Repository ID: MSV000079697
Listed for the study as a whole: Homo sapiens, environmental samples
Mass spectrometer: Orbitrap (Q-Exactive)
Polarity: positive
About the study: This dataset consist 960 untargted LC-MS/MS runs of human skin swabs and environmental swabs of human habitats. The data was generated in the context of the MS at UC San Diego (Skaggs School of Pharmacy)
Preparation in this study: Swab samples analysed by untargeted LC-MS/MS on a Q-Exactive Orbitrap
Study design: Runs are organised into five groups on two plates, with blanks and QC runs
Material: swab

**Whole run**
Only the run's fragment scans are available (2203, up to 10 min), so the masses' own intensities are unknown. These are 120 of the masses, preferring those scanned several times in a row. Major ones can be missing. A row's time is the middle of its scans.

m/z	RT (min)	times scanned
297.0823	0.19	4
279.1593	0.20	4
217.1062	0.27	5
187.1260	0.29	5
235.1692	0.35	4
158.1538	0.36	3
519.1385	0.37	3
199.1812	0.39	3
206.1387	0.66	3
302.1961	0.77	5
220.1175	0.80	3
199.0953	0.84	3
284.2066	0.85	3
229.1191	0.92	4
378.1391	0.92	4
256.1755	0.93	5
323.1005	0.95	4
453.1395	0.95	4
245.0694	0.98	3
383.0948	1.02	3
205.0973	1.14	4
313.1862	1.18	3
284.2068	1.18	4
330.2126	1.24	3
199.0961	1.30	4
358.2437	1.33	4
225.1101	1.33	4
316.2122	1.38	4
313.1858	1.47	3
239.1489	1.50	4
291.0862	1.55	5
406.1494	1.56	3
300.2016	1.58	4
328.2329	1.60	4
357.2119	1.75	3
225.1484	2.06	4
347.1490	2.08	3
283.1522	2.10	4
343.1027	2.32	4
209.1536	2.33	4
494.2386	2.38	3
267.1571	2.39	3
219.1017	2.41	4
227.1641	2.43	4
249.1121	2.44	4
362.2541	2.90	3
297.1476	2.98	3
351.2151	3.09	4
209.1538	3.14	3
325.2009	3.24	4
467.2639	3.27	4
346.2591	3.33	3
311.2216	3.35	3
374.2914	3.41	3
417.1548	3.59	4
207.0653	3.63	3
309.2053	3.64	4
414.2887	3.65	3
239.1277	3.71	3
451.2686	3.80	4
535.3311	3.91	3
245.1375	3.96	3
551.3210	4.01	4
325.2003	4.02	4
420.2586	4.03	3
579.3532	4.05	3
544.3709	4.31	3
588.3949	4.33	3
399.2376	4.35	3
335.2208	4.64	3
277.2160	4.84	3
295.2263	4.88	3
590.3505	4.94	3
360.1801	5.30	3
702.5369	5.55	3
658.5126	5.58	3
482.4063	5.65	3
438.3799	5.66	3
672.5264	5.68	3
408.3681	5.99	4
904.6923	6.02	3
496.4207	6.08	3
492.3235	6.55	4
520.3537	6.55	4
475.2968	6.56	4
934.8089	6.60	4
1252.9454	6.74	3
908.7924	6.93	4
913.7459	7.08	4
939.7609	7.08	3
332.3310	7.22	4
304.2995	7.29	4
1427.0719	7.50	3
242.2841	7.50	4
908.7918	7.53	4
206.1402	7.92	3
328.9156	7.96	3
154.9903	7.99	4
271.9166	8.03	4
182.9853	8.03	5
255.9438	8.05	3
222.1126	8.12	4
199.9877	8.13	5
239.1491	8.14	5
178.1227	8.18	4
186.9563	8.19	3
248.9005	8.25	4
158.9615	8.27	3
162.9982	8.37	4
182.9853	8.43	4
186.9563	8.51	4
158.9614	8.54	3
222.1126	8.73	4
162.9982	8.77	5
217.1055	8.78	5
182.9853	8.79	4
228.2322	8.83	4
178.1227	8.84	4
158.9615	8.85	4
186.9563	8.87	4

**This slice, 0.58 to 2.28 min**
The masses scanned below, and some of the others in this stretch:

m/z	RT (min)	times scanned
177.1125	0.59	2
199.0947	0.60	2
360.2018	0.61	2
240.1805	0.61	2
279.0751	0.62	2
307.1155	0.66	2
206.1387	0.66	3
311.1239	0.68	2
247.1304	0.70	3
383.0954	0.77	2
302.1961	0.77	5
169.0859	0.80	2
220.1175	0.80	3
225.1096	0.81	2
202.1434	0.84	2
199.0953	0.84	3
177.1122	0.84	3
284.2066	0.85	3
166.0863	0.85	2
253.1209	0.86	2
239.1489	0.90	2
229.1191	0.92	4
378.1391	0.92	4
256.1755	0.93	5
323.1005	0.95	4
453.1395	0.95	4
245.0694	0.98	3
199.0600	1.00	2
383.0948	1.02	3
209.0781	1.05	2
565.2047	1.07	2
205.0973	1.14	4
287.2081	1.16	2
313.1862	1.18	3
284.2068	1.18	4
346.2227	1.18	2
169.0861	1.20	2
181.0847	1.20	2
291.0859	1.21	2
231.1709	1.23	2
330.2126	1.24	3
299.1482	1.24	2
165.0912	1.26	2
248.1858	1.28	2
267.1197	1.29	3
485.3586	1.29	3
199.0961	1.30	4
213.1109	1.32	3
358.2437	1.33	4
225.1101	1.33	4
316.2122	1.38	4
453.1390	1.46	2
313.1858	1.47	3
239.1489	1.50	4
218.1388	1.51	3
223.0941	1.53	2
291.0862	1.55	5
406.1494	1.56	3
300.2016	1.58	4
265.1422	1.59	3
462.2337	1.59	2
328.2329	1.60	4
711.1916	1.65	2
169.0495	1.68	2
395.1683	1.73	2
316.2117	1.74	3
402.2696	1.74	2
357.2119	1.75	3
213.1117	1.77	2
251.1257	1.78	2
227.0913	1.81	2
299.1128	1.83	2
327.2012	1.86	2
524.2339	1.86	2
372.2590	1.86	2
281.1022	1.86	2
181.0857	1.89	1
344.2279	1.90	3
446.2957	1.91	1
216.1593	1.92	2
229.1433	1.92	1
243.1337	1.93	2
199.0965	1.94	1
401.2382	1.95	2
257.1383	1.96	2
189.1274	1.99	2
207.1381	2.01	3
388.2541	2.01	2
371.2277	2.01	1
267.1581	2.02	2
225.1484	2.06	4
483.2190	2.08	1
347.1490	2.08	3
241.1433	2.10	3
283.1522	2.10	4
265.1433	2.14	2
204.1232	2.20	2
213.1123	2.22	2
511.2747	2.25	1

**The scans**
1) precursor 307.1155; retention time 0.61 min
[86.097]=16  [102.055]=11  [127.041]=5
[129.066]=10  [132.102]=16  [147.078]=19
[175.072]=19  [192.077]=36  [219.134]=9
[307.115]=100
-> Small ions: 132.102 C6H14NO2+, 129.066 C5H9N2O2+, 102.055 C4H8NO2+, 86.097 C5H12N+. Commonly read as 86.097 (leucine or isoleucine immonium), though other structures fit. Formula: undetermined. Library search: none.

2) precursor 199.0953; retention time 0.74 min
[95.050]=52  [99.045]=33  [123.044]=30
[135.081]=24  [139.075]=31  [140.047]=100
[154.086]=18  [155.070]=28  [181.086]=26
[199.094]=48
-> Likely formula C10H14O4 ([M+H]+, ion C10H15O4+). (p = 0.91).
Peaks: 199.094 = C10H15O4+ precursor | 181.086 = C10H13O3+ loss of H2O | 155.070 = C8H11O3+ loss of C2H4O | 140.047 = C7H8O3+• | 139.075 = C8H11O2+ loss of C2H4O2 | 135.081 = C9H11O+ loss of CH2O2 + H2O | 123.044 = C7H7O2+ loss of C3H8O2 | 99.045 = C5H7O2+ | 95.050 = C6H7O+

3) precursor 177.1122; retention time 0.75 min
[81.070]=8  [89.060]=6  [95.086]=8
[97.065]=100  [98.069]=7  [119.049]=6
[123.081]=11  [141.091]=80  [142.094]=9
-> Likely formula C8H16O4 ([M+H]+, ion C8H17O4+). (p = 0.97).
Peaks: 141.091 = C8H13O2+ loss of 2 H2O | 97.065 = C6H9O+ | 95.086 = C7H11+ | 89.060 = C4H9O2+ loss of C4H8O2 | 81.070 = C6H9+
Possible structures for C8H16O4 [M+H]+ (probability): CC(O)C1(O)CCC(O)OC1C (in silico): 0.18 | 2,3-Dihydropyrenophorolic acid, CC(O)CCC(O)CCC(=O)O: 0.04 | other: 0.78

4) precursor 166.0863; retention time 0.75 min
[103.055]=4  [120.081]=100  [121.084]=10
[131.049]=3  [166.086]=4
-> Composition C9H12NO2+; not identified further. (p = 1.00). Class: Carboxylic acids and derivatives.
Peaks: 166.086 = C9H12NO2+ precursor | 120.081 = C8H10N+ loss of CH2O2

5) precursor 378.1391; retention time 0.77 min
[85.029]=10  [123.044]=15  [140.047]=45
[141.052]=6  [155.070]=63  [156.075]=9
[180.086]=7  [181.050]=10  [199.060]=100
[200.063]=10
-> [M+NH4]+ of C15H20O10: Glucosyringic acid, COc1cc(C(=O)O)cc(OC)c1OC1OC(CO)C(O)C(O)C1O, or an isomer much like it. (p = 0.94). Class: Tannins.
Peaks: 199.060 = C9H11O5+ | 181.050 = C9H9O4+ | 180.086 = C6H14NO5+ | 155.070 = C8H11O3+ | 140.047 = C7H8O3+• | 123.044 = C7H7O2+ | 85.029 = C4H5O2+
Possible structures for C15H20O10 [M+NH4]+ (probability): Glucosyringic acid, COc1cc(C(=O)O)cc(OC)c1OC1OC(CO)C(O)C(O)C1O: 0.40 | Benzoic acid + 1O, 2MeO, O-Hex, COc1cc(C(=O)OC2OC(CO)C(O)C(O)C2O)cc(OC)c1O: 0.12 | other: 0.48

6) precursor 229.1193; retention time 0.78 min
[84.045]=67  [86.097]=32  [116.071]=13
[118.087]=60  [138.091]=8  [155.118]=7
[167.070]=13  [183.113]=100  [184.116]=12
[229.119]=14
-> [M+H]+ of C10H16N2O4. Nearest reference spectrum Pyroglutamylvaline, CC(C)C(NC(=O)C1CCC(=O)N1)C(=O)O; the fit is partial, so an isomer is as likely. Class: Organic acids and derivatives > Carboxylic acids and derivatives.
Peaks: 229.119 = C10H17N2O4+ precursor | 183.113 = C9H15N2O2+ loss of CH2O2 | 155.118 = C8H15N2O+ loss of C2H2O3 | 138.091 = C8H12NO+ loss of C2H5NO3 | 118.087 = C5H12NO2+ | 116.071 = C5H10NO2+ | 86.097 = C5H12N+ | 84.045 = C4H6NO+

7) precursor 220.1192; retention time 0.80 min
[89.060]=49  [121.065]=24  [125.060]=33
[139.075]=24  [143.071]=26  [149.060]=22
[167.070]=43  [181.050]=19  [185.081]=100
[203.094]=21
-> Likely formula C9H14O5 ([M+NH4]+, ion C9H18NO5+). (p = 0.99).
Peaks: 185.081 = C9H13O4+ loss of H2O + NH3 | 167.070 = C9H11O3+ loss of 2 H2O + NH3 | 149.060 = C9H9O2+ | 143.071 = C7H11O3+ loss of C2H7NO2 | 139.075 = C8H11O2+ | 125.060 = C7H9O2+ | 121.065 = C8H9O+ | 89.060 = C4H9O2+

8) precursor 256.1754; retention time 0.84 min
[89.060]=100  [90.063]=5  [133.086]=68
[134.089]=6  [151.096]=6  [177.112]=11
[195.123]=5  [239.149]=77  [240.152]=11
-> [M+NH4]+ of C10H22O6: pentaethylene glycol, OCCOCCOCCOCCOCCO. (p = 0.91). Class: Organooxygen compounds.
Peaks: 239.149 = C10H23O6+ loss of NH3 | 195.123 = C8H19O5+ (*OCCOCCOCCOCCO) | 177.112 = C8H17O4+ (*CCOCCOCCOCCO) | 151.096 = C6H15O4+ (*OCCOCCOCCO) | 133.086 = C6H13O3+ (*CCOCCOCCO) | 89.060 = C4H9O2+ (*CCOCCO)
Possible structures for C10H22O6 [M+NH4]+ (probability): pentaethylene glycol, OCCOCCOCCOCCOCCO: 0.91 | other: 0.09

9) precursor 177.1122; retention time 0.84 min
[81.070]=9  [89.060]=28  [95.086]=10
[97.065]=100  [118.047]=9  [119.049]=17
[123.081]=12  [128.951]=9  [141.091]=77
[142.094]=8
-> Likely formula C8H16O4 ([M+H]+, ion C8H17O4+). (p = 0.95).
Peaks: 141.091 = C8H13O2+ loss of 2 H2O | 97.065 = C6H9O+ | 95.086 = C7H11+ | 89.060 = C4H9O2+ loss of C4H8O2 | 81.070 = C6H9+
Possible structures for C8H16O4 [M+H]+ (probability): CC(O)C1(O)CCC(O)OC1C (in silico): 0.18 | 2,3-Dihydropyrenophorolic acid, CC(O)CCC(O)CCC(=O)O: 0.04 | other: 0.78

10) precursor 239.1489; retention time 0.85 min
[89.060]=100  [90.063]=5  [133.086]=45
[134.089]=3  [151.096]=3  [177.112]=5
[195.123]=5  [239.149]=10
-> Appears at about the same time as scan 8, and together they fit one molecule, C10H22O6, as [M+NH4]+ there and [M+H]+ here. The ion is then C10H23O6+.
Peaks: 239.149 = C10H23O6+ precursor | 195.123 = C8H19O5+ loss of C2H4O | 177.112 = C8H17O4+ loss of C2H6O2 | 133.086 = C6H13O3+ | 89.060 = C4H9O2+

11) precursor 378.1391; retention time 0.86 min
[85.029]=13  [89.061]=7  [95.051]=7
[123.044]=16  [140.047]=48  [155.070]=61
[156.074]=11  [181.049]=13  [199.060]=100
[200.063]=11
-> [M+NH4]+ of C15H20O10: Glucosyringic acid, COc1cc(C(=O)O)cc(OC)c1OC1OC(CO)C(O)C(O)C1O, or an isomer much like it. (p = 0.93). Class: Tannins.
Peaks: 199.060 = C9H11O5+ | 181.049 = C9H9O4+ | 155.070 = C8H11O3+ | 140.047 = C7H8O3+• | 123.044 = C7H7O2+ | 85.029 = C4H5O2+
Possible structures for C15H20O10 [M+NH4]+ (probability): Glucosyringic acid, COc1cc(C(=O)O)cc(OC)c1OC1OC(CO)C(O)C(O)C1O: 0.40 | Benzoic acid + 1O, 2MeO, O-Hex, COc1cc(C(=O)OC2OC(CO)C(O)C(O)C2O)cc(OC)c1O: 0.12 | other: 0.48

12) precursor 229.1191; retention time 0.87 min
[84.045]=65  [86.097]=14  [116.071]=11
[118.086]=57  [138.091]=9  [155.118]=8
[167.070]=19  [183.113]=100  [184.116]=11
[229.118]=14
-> C10H16N2O4, [M+H]+: Pyroglutamylvaline or an isomer (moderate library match). C(NC(=O)C1CCC(=O)N1)(C(=O)O)C(C)C. Class: Organic acids and derivatives > Carboxylic acids and derivatives.
Peaks: 229.118 = C10H17N2O4+ precursor | 183.113 = C9H15N2O2+ loss of CH2O2 | 155.118 = C8H15N2O+ loss of C2H2O3 | 138.091 = C8H12NO+ loss of C2H5NO3 | 118.086 = C5H12NO2+ | 116.071 = C5H10NO2+ | 86.097 = C5H12N+ | 84.045 = C4H6NO+

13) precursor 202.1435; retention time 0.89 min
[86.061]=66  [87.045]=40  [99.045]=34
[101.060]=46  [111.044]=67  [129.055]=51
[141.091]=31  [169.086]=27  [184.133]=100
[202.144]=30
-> Likely formula C10H19NO3 ([M+H]+, ion C10H20NO3+). (p = 0.89).
Peaks: 202.144 = C10H20NO3+ precursor | 184.133 = C10H18NO2+ loss of H2O | 141.091 = C8H13O2+ loss of C2H7NO | 129.055 = C6H9O3+ loss of C4H11N | 111.044 = C6H7O2+ | 101.060 = C5H9O2+ | 99.045 = C5H7O2+ | 87.045 = C4H7O2+ | 86.061 = C4H8NO+

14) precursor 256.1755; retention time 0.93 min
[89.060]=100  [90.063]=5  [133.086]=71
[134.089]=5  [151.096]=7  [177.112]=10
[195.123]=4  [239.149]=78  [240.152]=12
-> [M+NH4]+ of C10H22O6: pentaethylene glycol, OCCOCCOCCOCCOCCO. (p = 0.91). Class: Organooxygen compounds.
Peaks: 239.149 = C10H23O6+ loss of NH3 | 195.123 = C8H19O5+ (*OCCOCCOCCOCCO) | 177.112 = C8H17O4+ (*CCOCCOCCOCCO) | 151.096 = C6H15O4+ (*OCCOCCOCCO) | 133.086 = C6H13O3+ (*CCOCCOCCO) | 89.060 = C4H9O2+ (*CCOCCO)
Possible structures for C10H22O6 [M+NH4]+ (probability): pentaethylene glycol, OCCOCCOCCOCCOCCO: 0.91 | other: 0.09

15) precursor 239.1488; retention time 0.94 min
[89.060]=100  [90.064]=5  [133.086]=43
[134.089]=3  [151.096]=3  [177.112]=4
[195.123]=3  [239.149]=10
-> Comes out with scan 8, and the two masses fit one molecule, C10H22O6, as [M+NH4]+ there and [M+H]+ here. The ion is then C10H23O6+.
Peaks: 239.149 = C10H23O6+ precursor | 177.112 = C8H17O4+ loss of C2H6O2 | 133.086 = C6H13O3+ | 89.060 = C4H9O2+

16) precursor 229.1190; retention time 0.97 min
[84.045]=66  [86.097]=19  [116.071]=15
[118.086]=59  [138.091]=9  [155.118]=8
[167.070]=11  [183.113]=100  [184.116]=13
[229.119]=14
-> Tentative: Pyroglutamylvaline (C10H16N2O4, [M+H]+), CC(C)C(NC(=O)C1CCC(=O)N1)C(=O)O, or a close isomer. (Carboxylic acids and derivatives).
Peaks: 229.119 = C10H17N2O4+ precursor | 183.113 = C9H15N2O2+ loss of CH2O2 | 155.118 = C8H15N2O+ loss of C2H2O3 | 138.091 = C8H12NO+ loss of C2H5NO3 | 118.086 = C5H12NO2+ | 116.071 = C5H10NO2+ | 86.097 = C5H12N+ | 84.045 = C4H6NO+

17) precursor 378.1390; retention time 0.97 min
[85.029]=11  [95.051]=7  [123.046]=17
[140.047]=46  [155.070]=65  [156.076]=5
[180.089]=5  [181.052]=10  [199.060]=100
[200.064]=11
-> [M+NH4]+ of C15H20O10: Glucosyringic acid, COc1cc(C(=O)O)cc(OC)c1OC1OC(CO)C(O)C(O)C1O, or an isomer much like it. (p = 0.94). Class: Tannins.
Peaks: 199.060 = C9H11O5+ | 181.052 = C12H7NO+• | 155.070 = C8H11O3+ | 140.047 = C7H8O3+• | 85.029 = C4H5O2+
Possible structures for C15H20O10 [M+NH4]+ (probability): Glucosyringic acid, COc1cc(C(=O)O)cc(OC)c1OC1OC(CO)C(O)C(O)C1O: 0.40 | Benzoic acid + 1O, 2MeO, O-Hex, COc1cc(C(=O)OC2OC(CO)C(O)C(O)C2O)cc(OC)c1O: 0.12 | other: 0.48

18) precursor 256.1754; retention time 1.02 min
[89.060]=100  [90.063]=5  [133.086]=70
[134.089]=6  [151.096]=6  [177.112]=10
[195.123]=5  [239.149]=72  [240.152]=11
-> [M+NH4]+ of C10H22O6: pentaethylene glycol, OCCOCCOCCOCCOCCO. (p = 0.91). Class: Organooxygen compounds.
Peaks: 239.149 = C10H23O6+ loss of NH3 | 195.123 = C8H19O5+ (*OCCOCCOCCOCCO) | 177.112 = C8H17O4+ (*CCOCCOCCOCCO) | 151.096 = C6H15O4+ (*OCCOCCOCCO) | 133.086 = C6H13O3+ (*CCOCCOCCO) | 89.060 = C4H9O2+ (*CCOCCO)
Possible structures for C10H22O6 [M+NH4]+ (probability): pentaethylene glycol, OCCOCCOCCOCCOCCO: 0.91 | other: 0.09

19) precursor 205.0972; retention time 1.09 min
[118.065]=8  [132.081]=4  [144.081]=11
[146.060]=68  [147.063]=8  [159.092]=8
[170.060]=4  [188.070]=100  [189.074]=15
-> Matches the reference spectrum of Tryptophan. Formula C11H12N2O2, ion [M+H]+, structure NC(Cc1c[nH]c2ccccc12)C(=O)O. The spectrum does not separate it from O=C(O)CNCc1c[nH]c2ccccc12. Belongs to Organoheterocyclic compounds / Indoles and derivatives.
Peaks: 188.070 = C11H10NO2+ loss of NH3 | 170.060 = C11H8NO+ loss of H2O + NH3 | 159.092 = C10H11N2+ loss of CH2O2 | 146.060 = C9H8NO+ loss of C2H5NO | 144.081 = C10H10N+ loss of CH3NO2 | 132.081 = C9H10N+ loss of C2H3NO2 | 118.065 = C8H8N+ loss of C3H5NO2

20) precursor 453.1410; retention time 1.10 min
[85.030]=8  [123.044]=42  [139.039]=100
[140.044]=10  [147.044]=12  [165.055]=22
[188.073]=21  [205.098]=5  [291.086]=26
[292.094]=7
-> Likely formula C21H24O11 ([M+H]+, ion C21H25O11+). (p = 0.98). Class: Flavonoids.
Peaks: 291.086 = C15H15O6+ | 165.055 = C9H9O3+ | 147.044 = C9H7O2+ | 139.039 = C7H7O3+ | 123.044 = C7H7O2+
Possible structures for C21H24O11 [M+H]+ (probability): Catechin 7-O-glucopyranoside, OCC1OC(Oc2cc(O)c3c(c2)OC(c2ccc(O)c(O)c2)C(O)C3)C(O)C(O)C1O: 0.50 | Catechin-5-O-glucoside, OCC1OC(Oc2cc(O)cc3c2CC(O)C(c2ccc(O)c(O)c2)O3)C(O)C(O)C1O: 0.17 | Catechin 4'-O-glucopyranoside, OCC1OC(Oc2ccc(C3Oc4cc(O)cc(O)c4CC3O)cc2O)C(O)C(O)C1O: 0.07 | Catechin 3'-glucoside, OCC1OC(Oc2cc(C3Oc4cc(O)cc(O)c4CC3O)ccc2O)C(O)C(O)C1O: 0.05 | other: 0.21

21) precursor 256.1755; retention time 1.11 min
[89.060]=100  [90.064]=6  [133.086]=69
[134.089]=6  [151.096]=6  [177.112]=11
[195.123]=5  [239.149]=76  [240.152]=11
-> [M+NH4]+ of C10H22O6: pentaethylene glycol, OCCOCCOCCOCCOCCO. (p = 0.91). Class: Organooxygen compounds.
Peaks: 239.149 = C10H23O6+ loss of NH3 | 195.123 = C8H19O5+ (*OCCOCCOCCOCCO) | 177.112 = C8H17O4+ (*CCOCCOCCOCCO) | 151.096 = C6H15O4+ (*OCCOCCOCCO) | 133.086 = C6H13O3+ (*CCOCCOCCO) | 89.060 = C4H9O2+ (*CCOCCO)
Possible structures for C10H22O6 [M+NH4]+ (probability): pentaethylene glycol, OCCOCCOCCOCCOCCO: 0.91 | other: 0.09

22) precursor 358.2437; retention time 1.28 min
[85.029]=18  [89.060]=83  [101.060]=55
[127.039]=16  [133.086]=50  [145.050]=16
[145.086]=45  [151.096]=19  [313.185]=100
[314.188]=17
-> Likely formula C15H32O8 ([M+NH4]+, ion C15H36NO8+). This scan alone may not settle the call. (p = 0.78).
Peaks: 313.185 = C13H29O8+ loss of C2H7N | 151.096 = C6H15O4+ | 145.086 = C7H13O3+ | 145.050 = C6H9O4+ | 133.086 = C6H13O3+ | 127.039 = C6H7O3+ | 101.060 = C5H9O2+ | 89.060 = C4H9O2+ | 85.029 = C4H5O2+

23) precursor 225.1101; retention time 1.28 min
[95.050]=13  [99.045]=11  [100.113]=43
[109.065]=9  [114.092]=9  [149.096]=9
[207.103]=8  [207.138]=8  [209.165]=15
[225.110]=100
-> Best ion formula, uncertain: C10H18NaO4+. (p = 0.74).
Peaks: 225.110 = C10H18NaO4+ precursor | 149.096 = C10H13O+ | 109.065 = C7H9O+ | 99.045 = C5H7O2+ | 95.050 = C6H7O+

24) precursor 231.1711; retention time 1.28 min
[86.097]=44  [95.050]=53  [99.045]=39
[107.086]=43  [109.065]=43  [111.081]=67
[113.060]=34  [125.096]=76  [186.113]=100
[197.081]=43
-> Likely formula C11H22N2O3 ([M+H]+, ion C11H23N2O3+). This scan alone may not settle the call. (p = 0.87).
Peaks: 186.113 = C9H16NO3+ loss of C2H7N | 113.060 = C6H9O2+ | 111.081 = C7H11O+ | 109.065 = C7H9O+ | 107.086 = C8H11+ | 99.045 = C5H7O2+ | 95.050 = C6H7O+ | 86.097 = C5H12N+

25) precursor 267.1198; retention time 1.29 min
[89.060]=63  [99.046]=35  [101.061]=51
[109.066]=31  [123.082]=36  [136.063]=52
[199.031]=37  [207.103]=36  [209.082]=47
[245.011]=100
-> Small ions: 89.060 C4H9O2+. Commonly read as 89.060 (polyethylene glycol unit), though other structures fit. Formula: undetermined. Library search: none.

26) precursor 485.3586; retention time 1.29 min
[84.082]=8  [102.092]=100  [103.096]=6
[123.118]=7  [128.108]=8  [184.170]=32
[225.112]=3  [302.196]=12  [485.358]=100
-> [M+H]+ of C26H48N2O6, probably CC1(C)CC(OC(=O)CCC(=O)OC2CC(C)(C)N(CCO)C(C)(C)C2)CC(C)(C)N1CCO. (p = 0.71). Class: Piperidines.
Peaks: 485.358 = C26H49N2O6+ precursor | 302.196 = C15H28NO5+ (*OC(=O)CCC(=O)OC1CC(C)(C)N(CCO)C(C)(C)C1) | 184.170 = C11H22NO+ (*C1CC(C)(C)N(CCO)C(C)(C)C1) | 102.092 = C5H12NO+
Possible structures for C26H48N2O6 [M+H]+ (probability): CC1(C)CC(OC(=O)CCC(=O)OC2CC(C)(C)N(CCO)C(C)(C)C2)CC(C)(C)N1CCO: 0.71 | CCON1C(C)(C)CC(OC(=O)CCC(=O)OC2CC(C)(C)N(OCC)C(C)(C)C2)CC1(C)C: 0.04 | other: 0.25

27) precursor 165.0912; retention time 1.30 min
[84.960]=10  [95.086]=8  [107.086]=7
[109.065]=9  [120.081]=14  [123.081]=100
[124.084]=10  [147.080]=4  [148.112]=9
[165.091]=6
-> Tentative formulas, best first: C10H13O2+ 0.87. If C10H13O2+: fragment formulas: 147.080 C10H11O+, 109.065 C7H9O+, 107.086 C8H11+, 95.086 C7H11+. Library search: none.

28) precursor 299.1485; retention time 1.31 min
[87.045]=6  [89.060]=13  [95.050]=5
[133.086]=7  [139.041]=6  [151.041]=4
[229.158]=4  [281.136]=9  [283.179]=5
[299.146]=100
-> Small ions: 133.086 C6H13O3+, 89.060 C4H9O2+. Commonly read as 133.086 (polyethylene glycol unit), 89.060 (polyethylene glycol unit), though other structures fit. Formula: undetermined. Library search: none.

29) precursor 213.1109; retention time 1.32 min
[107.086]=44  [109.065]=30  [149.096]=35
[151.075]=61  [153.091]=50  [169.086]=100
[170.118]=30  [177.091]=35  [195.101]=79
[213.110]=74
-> Best ion formula, uncertain: C9H18NaO4+. This spectrum alone may not be enough to confirm it.

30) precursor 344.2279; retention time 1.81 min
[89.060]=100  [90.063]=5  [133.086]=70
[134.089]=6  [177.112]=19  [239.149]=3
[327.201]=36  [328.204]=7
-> [M+NH4]+ of C14H30O8: heptaethylene glycol, OCCOCCOCCOCCOCCOCCOCCO. (p = 0.96). Class: Organooxygen compounds.
Peaks: 327.201 = C14H31O8+ loss of NH3 | 177.112 = C8H17O4+ (*CCOCCOCCOCCO) | 133.086 = C6H13O3+ (*CCOCCOCCO) | 89.060 = C4H9O2+ (*CCOCCO)
Possible structures for C14H30O8 [M+NH4]+ (probability): heptaethylene glycol, OCCOCCOCCOCCOCCOCCOCCO: 0.96 | other: 0.04

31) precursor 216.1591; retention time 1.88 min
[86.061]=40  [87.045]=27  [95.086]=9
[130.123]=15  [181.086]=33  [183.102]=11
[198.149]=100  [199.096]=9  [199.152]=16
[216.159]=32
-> Likely formula C11H21NO3 ([M+H]+, ion C11H22NO3+). (p = 0.95).
Peaks: 216.159 = C11H22NO3+ precursor | 198.149 = C11H20NO2+ loss of H2O | 130.123 = C7H16NO+ loss of C4H6O2 | 95.086 = C7H11+ | 87.045 = C4H7O2+ | 86.061 = C4H8NO+

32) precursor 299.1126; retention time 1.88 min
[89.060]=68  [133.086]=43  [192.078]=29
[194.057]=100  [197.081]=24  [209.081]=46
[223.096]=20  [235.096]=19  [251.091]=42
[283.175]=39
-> Likely formula C14H18O7 ([M+H]+, ion C14H19O7+). (p = 0.82).
Peaks: 251.091 = C13H15O5+ loss of CH4O2 | 235.096 = C13H15O4+ loss of CH2O2 + H2O | 223.096 = C12H15O4+ loss of C2H4O3 | 209.081 = C11H13O4+ loss of C3H6O3 | 197.081 = C10H13O4+ | 194.057 = C10H10O4+• | 192.078 = C11H12O3+• | 133.086 = C6H13O3+ | 89.060 = C4H9O2+

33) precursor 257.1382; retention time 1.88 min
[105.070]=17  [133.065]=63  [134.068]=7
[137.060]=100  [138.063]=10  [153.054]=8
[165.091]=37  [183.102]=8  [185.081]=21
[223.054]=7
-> Composition C13H21O5+; not identified further. (p = 0.99).
Peaks: 185.081 = C9H13O4+ loss of C4H8O | 183.102 = C10H15O3+ loss of C3H6O2 | 165.091 = C10H13O2+ loss of C3H8O3 | 153.054 = C8H9O3+ | 137.060 = C8H9O2+ | 133.065 = C9H9O+ | 105.070 = C8H9+

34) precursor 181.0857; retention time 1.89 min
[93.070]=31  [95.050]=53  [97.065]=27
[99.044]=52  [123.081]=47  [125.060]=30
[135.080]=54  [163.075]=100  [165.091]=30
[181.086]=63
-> Composition C10H13O3+; not identified further. (p = 1.00).
Peaks: 181.086 = C10H13O3+ precursor | 163.075 = C10H11O2+ loss of H2O | 135.080 = C9H11O+ loss of CH2O2 | 125.060 = C7H9O2+ loss of C3H4O | 99.044 = C5H7O2+ loss of C5H6O | 97.065 = C6H9O+ loss of C4H4O2 | 95.050 = C6H7O+ loss of C4H6O2 | 93.070 = C7H9+ loss of C3H4O3

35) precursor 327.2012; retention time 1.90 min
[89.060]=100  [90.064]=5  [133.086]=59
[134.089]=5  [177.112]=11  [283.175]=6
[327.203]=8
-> Appears at about the same time as scan 30, and the two masses fit one molecule, C14H30O8, as [M+NH4]+ there and [M+H]+ here. That would make the ion C14H31O8+.
Peaks: 327.203 = C14H31O8+ precursor | 283.175 = C12H27O7+ loss of C2H4O | 177.112 = C8H17O4+ | 133.086 = C6H13O3+ | 89.060 = C4H9O2+

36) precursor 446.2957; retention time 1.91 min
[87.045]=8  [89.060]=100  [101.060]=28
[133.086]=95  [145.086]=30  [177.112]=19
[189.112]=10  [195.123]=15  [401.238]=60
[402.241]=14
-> Likely formula C19H40O10 ([M+NH4]+, ion C19H44NO10+). (p = 0.97).
Peaks: 401.238 = C17H37O10+ loss of C2H7N | 195.123 = C8H19O5+ | 189.112 = C9H17O4+ | 177.112 = C8H17O4+ | 145.086 = C7H13O3+ | 133.086 = C6H13O3+ | 101.060 = C5H9O2+ | 89.060 = C4H9O2+ | 87.045 = C4H7O2+

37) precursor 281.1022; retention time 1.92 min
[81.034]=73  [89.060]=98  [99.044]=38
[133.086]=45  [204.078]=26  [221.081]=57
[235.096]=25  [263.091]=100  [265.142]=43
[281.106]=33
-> Elutes with scan 32, and the two masses fit one molecule, C14H18O7, as [M+H]+ there and [M+H-H2O]+ here. That would make the ion C14H17O6+.
Peaks: 263.091 = C14H15O5+ loss of H2O | 235.096 = C13H15O4+ loss of CH2O2 | 221.081 = C12H13O4+ loss of C2H4O2 | 204.078 = C12H12O3+• | 133.086 = C6H13O3+ | 99.044 = C5H7O2+ | 89.060 = C4H9O2+ | 81.034 = C5H5O+

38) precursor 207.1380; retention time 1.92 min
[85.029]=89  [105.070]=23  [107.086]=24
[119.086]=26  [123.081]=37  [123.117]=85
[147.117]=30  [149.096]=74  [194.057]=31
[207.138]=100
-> Composition C13H19O2+; not identified further. (p = 0.99).
Peaks: 207.138 = C13H19O2+ precursor | 149.096 = C10H13O+ loss of C3H6O | 147.117 = C11H15+ loss of C2H4O2 | 123.117 = C9H15+ loss of C4H4O2 | 119.086 = C9H11+ loss of C4H8O2 | 107.086 = C8H11+ | 105.070 = C8H9+ | 85.029 = C4H5O2+

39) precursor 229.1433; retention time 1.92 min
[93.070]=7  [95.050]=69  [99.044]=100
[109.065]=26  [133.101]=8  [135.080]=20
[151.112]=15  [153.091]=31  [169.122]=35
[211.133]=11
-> Likely formula C12H20O4 ([M+H]+, ion C12H21O4+). (p = 0.96).
Peaks: 211.133 = C12H19O3+ loss of H2O | 169.122 = C10H17O2+ loss of C2H4O2 | 153.091 = C9H13O2+ loss of C3H8O2 | 151.112 = C10H15O+ loss of C2H6O3 | 135.080 = C9H11O+ | 133.101 = C10H13+ | 109.065 = C7H9O+ | 99.044 = C5H7O2+ | 95.050 = C6H7O+ | 93.070 = C7H9+

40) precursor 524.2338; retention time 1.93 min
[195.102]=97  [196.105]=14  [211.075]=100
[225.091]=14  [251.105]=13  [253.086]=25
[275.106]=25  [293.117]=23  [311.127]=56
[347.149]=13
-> Likely formula C22H34O13 ([M+NH4]+, ion C22H38NO13+). (p = 0.97).
Peaks: 347.149 = C19H23O6+ | 275.106 = C19H15O2+ | 253.086 = C16H13O3+ | 225.091 = C15H13O2+ | 211.075 = C14H11O2+ | 195.102 = C11H15O3+

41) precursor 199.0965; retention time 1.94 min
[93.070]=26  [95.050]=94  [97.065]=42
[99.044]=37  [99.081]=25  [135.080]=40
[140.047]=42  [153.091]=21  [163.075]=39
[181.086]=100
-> Likely formula C10H14O4 ([M+H]+, ion C10H15O4+). (p = 0.84).
Peaks: 181.086 = C10H13O3+ loss of H2O | 163.075 = C10H11O2+ loss of 2 H2O | 153.091 = C9H13O2+ loss of CH2O2 | 140.047 = C7H8O3+• | 135.080 = C9H11O+ loss of CH2O2 + H2O | 99.081 = C6H11O+ | 99.044 = C5H7O2+ | 97.065 = C6H9O+ | 95.050 = C6H7O+ | 93.070 = C7H9+

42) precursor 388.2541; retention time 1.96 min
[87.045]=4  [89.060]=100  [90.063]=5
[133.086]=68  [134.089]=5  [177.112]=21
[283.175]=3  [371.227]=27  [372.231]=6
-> [M+NH4]+ of C16H34O9: Octaethylene glycol, OCCOCCOCCOCCOCCOCCOCCOCCO. (p = 0.90). Class: Organooxygen compounds.
Peaks: 371.227 = C16H35O9+ loss of NH3 | 177.112 = C8H17O4+ (*CCOCCOCCOCCO) | 133.086 = C6H13O3+ (*CCOCCOCCO) | 89.060 = C4H9O2+ (*CCOCCO)
Possible structures for C16H34O9 [M+NH4]+ (probability): Octaethylene glycol, OCCOCCOCCOCCOCCOCCOCCOCCO: 0.90 | other: 0.10

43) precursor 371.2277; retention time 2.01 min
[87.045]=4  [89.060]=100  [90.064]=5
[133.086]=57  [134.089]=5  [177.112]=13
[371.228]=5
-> Elutes with scan 42, and the two masses fit one molecule, C16H34O9, as [M+NH4]+ there and [M+H]+ here. [M+H]+ of C16H34O9: Octaethylene glycol, OCCOCCOCCOCCOCCOCCOCCOCCO. (p = 0.92). Class: Organooxygen compounds.
Peaks: 371.228 = C16H35O9+ precursor | 177.112 = C8H17O4+ (*CCOCCOCCOCCO) | 133.086 = C6H13O3+ (*CCOCCOCCO) | 89.060 = C4H9O2+ (*CCOCCO)
Possible structures for C16H34O9 [M+H]+ (probability): Octaethylene glycol, OCCOCCOCCOCCOCCOCCOCCOCCO: 0.92 | other: 0.08

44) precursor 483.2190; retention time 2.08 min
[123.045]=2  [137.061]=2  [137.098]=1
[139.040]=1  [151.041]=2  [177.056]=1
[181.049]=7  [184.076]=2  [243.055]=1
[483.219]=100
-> Formula: undetermined. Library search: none.

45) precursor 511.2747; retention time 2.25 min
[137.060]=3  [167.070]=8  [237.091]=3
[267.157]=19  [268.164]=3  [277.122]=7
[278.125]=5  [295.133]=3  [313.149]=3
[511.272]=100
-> Likely formula C21H44O12 ([M+Na]+, ion C21H44NaO12+). Another ion of the same compound would help confirm this. (p = 0.82).
Peaks: 511.272 = C21H44NaO12+ precursor | 313.149 = C12H25O9+ | 237.091 = C16H13O2+ | 167.070 = C9H11O3+ | 137.060 = C8H9O2+

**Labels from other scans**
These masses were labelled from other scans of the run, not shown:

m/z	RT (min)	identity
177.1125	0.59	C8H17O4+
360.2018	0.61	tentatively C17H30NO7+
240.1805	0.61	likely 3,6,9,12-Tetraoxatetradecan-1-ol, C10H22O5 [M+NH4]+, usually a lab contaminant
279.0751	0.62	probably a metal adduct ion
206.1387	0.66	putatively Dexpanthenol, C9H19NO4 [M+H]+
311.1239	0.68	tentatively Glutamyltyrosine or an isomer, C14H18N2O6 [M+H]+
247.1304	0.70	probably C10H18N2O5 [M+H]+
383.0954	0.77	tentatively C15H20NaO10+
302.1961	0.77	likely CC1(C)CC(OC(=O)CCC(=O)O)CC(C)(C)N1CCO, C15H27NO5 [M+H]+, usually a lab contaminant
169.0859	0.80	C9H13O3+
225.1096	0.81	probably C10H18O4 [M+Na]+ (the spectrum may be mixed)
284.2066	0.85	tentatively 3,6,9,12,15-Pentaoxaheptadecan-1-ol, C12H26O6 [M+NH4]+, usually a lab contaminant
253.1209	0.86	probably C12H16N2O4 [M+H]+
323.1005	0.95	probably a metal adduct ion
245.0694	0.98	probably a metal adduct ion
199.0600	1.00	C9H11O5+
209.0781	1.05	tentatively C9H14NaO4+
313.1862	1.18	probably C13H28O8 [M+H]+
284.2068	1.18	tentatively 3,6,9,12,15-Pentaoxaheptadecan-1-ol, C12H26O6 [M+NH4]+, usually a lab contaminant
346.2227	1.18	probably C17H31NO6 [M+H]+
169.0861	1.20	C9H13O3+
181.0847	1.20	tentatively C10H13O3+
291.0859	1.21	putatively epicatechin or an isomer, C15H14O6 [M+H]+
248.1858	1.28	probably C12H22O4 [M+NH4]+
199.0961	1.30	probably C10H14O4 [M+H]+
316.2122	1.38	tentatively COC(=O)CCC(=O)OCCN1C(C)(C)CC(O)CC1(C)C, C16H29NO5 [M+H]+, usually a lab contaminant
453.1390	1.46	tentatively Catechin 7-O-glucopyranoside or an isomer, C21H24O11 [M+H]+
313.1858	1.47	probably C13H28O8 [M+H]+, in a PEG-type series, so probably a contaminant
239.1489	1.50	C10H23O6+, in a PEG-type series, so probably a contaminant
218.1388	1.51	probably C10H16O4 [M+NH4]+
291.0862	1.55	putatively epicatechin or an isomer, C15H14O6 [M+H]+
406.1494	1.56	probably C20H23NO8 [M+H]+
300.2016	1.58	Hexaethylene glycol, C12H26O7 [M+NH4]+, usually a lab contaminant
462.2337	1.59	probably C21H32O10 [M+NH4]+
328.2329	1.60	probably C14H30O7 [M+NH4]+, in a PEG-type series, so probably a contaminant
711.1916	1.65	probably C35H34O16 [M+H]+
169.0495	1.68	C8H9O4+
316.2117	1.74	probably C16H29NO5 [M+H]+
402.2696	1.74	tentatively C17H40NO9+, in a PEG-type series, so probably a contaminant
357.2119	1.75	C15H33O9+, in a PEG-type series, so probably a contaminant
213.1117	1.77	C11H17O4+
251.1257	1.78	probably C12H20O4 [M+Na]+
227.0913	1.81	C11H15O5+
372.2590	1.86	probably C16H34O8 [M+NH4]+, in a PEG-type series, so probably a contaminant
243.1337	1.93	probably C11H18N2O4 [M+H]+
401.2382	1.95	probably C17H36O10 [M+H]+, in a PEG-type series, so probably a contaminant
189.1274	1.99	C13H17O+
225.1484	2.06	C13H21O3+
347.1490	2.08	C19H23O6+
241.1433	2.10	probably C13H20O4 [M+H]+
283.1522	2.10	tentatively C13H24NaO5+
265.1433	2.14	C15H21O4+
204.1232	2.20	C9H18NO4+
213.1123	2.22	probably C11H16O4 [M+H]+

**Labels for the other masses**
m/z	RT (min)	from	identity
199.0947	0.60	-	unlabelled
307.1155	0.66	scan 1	unlabelled
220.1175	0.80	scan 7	probably C9H14O5 [M+NH4]+
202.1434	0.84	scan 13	probably C10H19NO3 [M+H]+
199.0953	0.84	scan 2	probably C10H14O4 [M+H]+
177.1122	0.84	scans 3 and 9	probably C8H16O4 [M+H]+
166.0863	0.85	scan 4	C9H12NO2+
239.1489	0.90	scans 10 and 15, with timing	probably [M+H]+ of the molecule that gives 256.1755 (pentaethylene glycol), usually a lab contaminant
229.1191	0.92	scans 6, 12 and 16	tentatively Pyroglutamylvaline or an isomer, C10H16N2O4 [M+H]+
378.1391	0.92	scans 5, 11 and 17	Glucosyringic acid or an isomer, C15H20O10 [M+NH4]+
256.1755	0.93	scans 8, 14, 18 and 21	pentaethylene glycol, C10H22O6 [M+NH4]+, usually a lab contaminant
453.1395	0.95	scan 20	probably C21H24O11 [M+H]+
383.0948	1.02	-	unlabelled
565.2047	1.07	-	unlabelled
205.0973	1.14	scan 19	putatively Tryptophan or an isomer, C11H12N2O2 [M+H]+
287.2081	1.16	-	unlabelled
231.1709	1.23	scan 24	probably C11H22N2O3 [M+H]+
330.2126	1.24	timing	probably [M+NH4]+ of the molecule that gives 313.1862 (C13H28O8)
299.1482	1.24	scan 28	unlabelled
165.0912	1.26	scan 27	unlabelled
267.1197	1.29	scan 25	unlabelled
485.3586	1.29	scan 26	likely CC1(C)CC(OC(=O)CCC(=O)OC2CC(C)(C)N(CCO)C(C)(C)C2)CC(C)(C)N1CCO, C26H48N2O6 [M+H]+, usually a lab contaminant
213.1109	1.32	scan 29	tentatively C9H18NaO4+
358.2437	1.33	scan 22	probably C15H32O8 [M+NH4]+
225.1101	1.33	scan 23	tentatively C10H18NaO4+
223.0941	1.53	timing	probably [M+Na]+ of the molecule that gives 218.1388 (C10H16O4)
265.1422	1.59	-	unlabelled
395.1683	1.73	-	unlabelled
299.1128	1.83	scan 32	probably C14H18O7 [M+H]+
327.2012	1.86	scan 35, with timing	probably [M+H]+ of the molecule that gives 344.2279 (heptaethylene glycol), usually a lab contaminant
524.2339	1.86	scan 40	probably C22H34O13 [M+NH4]+
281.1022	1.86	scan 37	C14H17O6+
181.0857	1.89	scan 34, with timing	probably [M+H-H2O]+ of the molecule that gives 199.0965 (C10H14O4)
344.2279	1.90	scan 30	heptaethylene glycol, C14H30O8 [M+NH4]+, usually a lab contaminant
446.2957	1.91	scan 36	probably C19H40O10 [M+NH4]+, in a PEG-type series, so probably a contaminant
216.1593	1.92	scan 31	probably C11H21NO3 [M+H]+
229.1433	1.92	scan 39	probably C12H20O4 [M+H]+
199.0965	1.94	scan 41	probably C10H14O4 [M+H]+
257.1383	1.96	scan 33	C13H21O5+
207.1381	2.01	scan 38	C13H19O2+
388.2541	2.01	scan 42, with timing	probably [M+NH4]+ of the molecule that gives 371.2277 (Octaethylene glycol), usually a lab contaminant
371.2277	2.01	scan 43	Octaethylene glycol, C16H34O9 [M+H]+, usually a lab contaminant
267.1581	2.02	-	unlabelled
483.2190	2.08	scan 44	unlabelled
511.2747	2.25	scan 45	probably C21H44O12 [M+Na]+

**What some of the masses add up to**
- At 0.93 min, 2 masses probably come from one molecule, pentaethylene glycol (C10H22O6), usually a lab contaminant: 256.1755 [M+NH4]+ and 239.1489 [M+H]+.
- At 1.18 min, 2 masses probably come from one molecule, C13H28O8: 313.1862 [M+H]+ and 330.2126 [M+NH4]+.
- At 1.51 min, 2 masses probably come from one molecule, C10H16O4: 218.1388 [M+NH4]+ and 223.0941 [M+Na]+.
- At 1.90 min, 2 masses probably come from one molecule, heptaethylene glycol (C14H30O8), usually a lab contaminant: 344.2279 [M+NH4]+ and 327.2012 [M+H]+.
- At 1.94 min, 2 masses probably come from one molecule, C10H14O4: 199.0965 [M+H]+ and 181.0857 [M+H-H2O]+.
- At 2.01 min, 2 masses probably come from one molecule, Octaethylene glycol (C16H34O9), usually a lab contaminant: 371.2277 [M+H]+ and 388.2541 [M+NH4]+.